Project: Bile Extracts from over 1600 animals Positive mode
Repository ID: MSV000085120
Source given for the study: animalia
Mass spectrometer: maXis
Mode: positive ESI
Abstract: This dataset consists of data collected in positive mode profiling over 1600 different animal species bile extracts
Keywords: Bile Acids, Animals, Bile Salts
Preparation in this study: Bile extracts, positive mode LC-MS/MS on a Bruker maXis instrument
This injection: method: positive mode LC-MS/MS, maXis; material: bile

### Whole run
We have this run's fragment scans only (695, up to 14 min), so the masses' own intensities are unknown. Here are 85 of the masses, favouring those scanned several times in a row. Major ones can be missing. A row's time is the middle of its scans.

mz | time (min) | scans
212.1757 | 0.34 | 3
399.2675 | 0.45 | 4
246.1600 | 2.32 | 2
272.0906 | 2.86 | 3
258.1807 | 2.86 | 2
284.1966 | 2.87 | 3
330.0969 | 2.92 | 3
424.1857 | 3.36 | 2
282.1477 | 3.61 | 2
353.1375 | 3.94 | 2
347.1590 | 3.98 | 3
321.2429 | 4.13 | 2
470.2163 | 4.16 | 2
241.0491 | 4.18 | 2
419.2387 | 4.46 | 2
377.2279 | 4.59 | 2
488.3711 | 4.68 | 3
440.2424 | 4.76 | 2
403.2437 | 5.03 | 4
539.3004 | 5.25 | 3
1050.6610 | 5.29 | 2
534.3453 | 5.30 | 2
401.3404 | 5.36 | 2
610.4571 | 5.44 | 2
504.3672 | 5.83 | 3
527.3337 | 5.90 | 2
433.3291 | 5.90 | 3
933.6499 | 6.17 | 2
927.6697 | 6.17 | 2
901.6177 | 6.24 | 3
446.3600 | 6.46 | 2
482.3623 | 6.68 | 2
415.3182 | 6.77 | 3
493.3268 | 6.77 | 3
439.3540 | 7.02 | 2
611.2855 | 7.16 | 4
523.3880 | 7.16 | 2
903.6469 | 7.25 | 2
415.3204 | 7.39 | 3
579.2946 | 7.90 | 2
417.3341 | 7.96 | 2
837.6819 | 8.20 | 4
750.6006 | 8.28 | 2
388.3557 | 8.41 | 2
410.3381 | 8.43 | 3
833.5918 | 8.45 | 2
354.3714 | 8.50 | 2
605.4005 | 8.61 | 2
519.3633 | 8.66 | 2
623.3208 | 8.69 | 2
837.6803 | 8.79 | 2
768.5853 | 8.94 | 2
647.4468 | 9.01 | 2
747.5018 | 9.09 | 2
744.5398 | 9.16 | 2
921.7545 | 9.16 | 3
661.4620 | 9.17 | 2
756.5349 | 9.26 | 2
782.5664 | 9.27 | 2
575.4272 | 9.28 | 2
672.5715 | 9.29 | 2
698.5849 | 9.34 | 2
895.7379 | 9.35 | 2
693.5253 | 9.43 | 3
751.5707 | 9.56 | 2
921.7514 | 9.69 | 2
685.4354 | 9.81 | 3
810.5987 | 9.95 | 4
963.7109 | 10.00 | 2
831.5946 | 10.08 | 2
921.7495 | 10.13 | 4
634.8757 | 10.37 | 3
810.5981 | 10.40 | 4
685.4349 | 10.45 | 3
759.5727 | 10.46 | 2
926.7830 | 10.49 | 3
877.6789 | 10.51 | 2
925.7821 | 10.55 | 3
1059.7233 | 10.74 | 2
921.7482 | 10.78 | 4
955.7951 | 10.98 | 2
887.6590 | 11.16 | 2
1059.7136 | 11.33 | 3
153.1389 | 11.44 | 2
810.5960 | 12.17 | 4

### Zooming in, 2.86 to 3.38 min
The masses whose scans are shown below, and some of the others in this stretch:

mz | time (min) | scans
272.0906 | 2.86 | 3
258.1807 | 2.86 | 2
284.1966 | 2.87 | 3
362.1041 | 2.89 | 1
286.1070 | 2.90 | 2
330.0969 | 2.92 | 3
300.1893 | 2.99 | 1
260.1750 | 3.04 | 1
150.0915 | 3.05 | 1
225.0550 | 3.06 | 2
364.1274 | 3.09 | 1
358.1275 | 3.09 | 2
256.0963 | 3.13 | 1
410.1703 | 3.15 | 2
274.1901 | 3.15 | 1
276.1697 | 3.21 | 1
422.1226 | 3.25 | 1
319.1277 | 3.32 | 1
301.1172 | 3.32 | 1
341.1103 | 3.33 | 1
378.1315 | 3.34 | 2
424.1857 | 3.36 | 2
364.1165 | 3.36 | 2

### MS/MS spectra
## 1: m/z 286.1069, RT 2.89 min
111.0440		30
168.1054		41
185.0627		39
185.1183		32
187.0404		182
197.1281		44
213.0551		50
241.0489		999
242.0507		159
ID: Ranked ion formulas (unconfirmed): C16H16NO4+, score 0.67. If right, neutral C16H15NO4, [M+H]+. Mass differences fit C2H7N to 241.0489.

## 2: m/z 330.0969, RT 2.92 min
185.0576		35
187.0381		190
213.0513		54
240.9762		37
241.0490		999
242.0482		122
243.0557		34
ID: No annotation.

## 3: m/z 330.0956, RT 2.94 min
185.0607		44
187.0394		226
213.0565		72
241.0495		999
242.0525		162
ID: Tentative composition C17H16NO6+. Another ion of the same compound would help confirm this. Confidence 0.70.

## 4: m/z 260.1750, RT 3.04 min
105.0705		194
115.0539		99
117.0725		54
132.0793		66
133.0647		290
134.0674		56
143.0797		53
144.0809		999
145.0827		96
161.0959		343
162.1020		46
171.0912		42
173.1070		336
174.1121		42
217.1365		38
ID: Ranked ion formulas (unconfirmed): C15H22N3O+, score 0.34. Small ions: 144.0809 C10H10N+, 115.0539 C9H7+, 105.0705 C8H9+.

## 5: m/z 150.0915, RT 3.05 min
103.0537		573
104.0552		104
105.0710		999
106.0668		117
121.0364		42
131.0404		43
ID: Tentative composition C9H12NO+. Possibly formed in the source. Confidence 0.50.

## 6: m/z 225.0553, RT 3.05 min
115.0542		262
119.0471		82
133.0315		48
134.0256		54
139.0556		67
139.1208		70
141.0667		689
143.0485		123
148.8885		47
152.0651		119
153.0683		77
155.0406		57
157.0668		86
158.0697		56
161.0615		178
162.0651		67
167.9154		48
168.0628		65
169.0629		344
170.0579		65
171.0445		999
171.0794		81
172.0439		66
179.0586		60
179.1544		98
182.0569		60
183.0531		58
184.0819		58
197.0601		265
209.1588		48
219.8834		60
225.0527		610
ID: Mass differences fit CO to 197.0601. Small ions: 115.0542 C9H7+.

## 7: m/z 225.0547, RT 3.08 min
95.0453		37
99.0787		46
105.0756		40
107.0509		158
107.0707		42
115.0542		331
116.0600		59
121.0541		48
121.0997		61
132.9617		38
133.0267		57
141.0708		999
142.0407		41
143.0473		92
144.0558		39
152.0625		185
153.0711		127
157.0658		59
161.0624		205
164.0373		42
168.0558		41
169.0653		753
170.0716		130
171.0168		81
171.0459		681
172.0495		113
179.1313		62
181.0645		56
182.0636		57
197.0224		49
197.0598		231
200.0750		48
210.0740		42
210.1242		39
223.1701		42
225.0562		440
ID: Mass differences fit CO to 197.0598. Small ions: 115.0542 C9H7+.

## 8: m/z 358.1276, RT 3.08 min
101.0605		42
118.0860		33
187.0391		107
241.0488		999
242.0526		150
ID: Composition C19H20NO6+; not identified further. Confidence 0.95.

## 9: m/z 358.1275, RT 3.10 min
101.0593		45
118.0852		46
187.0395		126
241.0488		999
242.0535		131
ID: Composition C19H20NO6+; not identified further. Confidence 0.95.

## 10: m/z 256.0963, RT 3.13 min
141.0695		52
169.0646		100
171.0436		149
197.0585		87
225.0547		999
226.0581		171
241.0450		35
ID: Ranked ion formulas (unconfirmed): C15H14NO3+, score 0.87. If right, neutral C15H13NO3, [M+H]+. Mass differences fit CH5N to 225.0547. Small ions: 141.0695 C11H9+.

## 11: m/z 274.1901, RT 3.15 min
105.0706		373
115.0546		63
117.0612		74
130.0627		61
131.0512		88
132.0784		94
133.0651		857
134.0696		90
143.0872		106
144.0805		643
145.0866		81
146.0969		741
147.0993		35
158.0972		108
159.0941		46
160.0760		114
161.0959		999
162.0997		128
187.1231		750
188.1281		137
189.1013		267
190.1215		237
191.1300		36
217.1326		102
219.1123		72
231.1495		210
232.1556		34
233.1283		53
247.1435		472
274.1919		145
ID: Ranked ion formulas (unconfirmed): C16H24N3O+, score 0.44. Small ions: 146.0969 C10H12N+, 144.0805 C10H10N+, 115.0546 C9H7+, 105.0706 C8H9+.

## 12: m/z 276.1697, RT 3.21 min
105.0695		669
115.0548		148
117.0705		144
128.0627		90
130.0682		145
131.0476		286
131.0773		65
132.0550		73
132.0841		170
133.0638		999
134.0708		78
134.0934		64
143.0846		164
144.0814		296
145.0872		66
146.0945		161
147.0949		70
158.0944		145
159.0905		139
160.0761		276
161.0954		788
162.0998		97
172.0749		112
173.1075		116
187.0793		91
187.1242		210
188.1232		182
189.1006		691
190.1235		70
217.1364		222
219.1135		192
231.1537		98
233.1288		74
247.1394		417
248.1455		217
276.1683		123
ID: Ranked ion formulas (unconfirmed): C15H22N3O2+, score 0.26. Small ions: 144.0814 C10H10N+, 117.0705 C9H9+, 115.0548 C9H7+, 105.0695 C8H9+.

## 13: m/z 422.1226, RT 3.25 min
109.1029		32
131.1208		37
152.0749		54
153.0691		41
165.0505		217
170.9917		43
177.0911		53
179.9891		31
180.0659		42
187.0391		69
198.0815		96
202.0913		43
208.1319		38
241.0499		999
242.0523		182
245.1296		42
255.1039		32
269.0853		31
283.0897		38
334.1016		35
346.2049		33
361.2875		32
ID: No annotation.

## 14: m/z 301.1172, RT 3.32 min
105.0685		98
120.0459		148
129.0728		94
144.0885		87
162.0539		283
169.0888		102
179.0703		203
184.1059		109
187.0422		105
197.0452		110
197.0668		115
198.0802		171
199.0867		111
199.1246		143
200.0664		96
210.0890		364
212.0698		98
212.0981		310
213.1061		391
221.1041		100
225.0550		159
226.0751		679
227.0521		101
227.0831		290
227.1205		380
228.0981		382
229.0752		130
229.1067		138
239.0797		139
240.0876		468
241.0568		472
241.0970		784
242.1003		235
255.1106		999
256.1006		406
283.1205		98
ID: Assigned ions: 255.1106 C15H15N2O2+, 241.0970 C14H13N2O2+, 227.0831 C13H11N2O2+, 210.0890 C14H12NO+. Likely formula C16H16N2O4 ([M+H]+, ion C16H17N2O4+). Confidence 0.77.

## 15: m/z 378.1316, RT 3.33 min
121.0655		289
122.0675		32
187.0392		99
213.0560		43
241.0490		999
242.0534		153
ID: Peaks explained: 241.0490 C14H9O4+, 187.0392 C11H7O3+, 121.0655 C8H9O+. Tentative composition C22H20NO5+. Confidence 0.70.

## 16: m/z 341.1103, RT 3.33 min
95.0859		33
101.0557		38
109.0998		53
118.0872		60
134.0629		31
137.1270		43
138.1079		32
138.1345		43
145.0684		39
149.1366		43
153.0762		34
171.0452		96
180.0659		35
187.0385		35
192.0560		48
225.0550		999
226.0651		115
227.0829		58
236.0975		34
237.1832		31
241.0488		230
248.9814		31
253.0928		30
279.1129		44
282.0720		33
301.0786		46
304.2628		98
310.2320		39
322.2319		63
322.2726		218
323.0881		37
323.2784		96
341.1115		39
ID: Likely formula C16H18N2O5 ([M+Na]+, ion C16H18N2NaO5+). Another ion of the same compound would help confirm this. Confidence 0.87.

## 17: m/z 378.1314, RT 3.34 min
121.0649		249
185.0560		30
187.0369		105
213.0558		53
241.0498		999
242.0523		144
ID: Assigned product ions: 241.0498 C14H9O4+, 213.0558 C13H9O3+, 187.0369 C11H7O3+, 121.0649 C8H9O+. Tentative composition C22H20NO5+. Confidence 0.70.

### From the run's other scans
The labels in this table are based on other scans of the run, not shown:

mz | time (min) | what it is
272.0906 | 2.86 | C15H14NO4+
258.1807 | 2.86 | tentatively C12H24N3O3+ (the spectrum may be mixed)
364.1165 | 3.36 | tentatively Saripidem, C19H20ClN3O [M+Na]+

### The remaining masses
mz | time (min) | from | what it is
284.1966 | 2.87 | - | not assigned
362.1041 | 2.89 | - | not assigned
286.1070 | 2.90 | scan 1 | not assigned
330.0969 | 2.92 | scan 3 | tentatively C17H16NO6+
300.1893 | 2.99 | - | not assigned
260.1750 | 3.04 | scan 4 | not assigned
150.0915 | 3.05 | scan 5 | tentatively C9H12NO+
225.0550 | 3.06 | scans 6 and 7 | not assigned
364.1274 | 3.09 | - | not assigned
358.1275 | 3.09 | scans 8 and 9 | C19H20NO6+
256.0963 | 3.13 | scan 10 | not assigned
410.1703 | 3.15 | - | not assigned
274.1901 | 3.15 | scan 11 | not assigned
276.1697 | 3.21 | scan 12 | not assigned
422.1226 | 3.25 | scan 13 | not assigned
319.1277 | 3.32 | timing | probably [M+H]+ of the molecule that gives 341.1103 (C16H18N2O5)
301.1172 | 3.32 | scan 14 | probably C16H16N2O4 [M+H]+
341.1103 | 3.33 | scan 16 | probably C16H18N2O5 [M+Na]+
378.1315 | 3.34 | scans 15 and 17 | tentatively C22H20NO5+
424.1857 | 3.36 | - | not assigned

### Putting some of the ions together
- At 3.33 min, 2 masses probably come from one molecule, C16H18N2O5: 341.1103 [M+Na]+ and 319.1277 [M+H]+.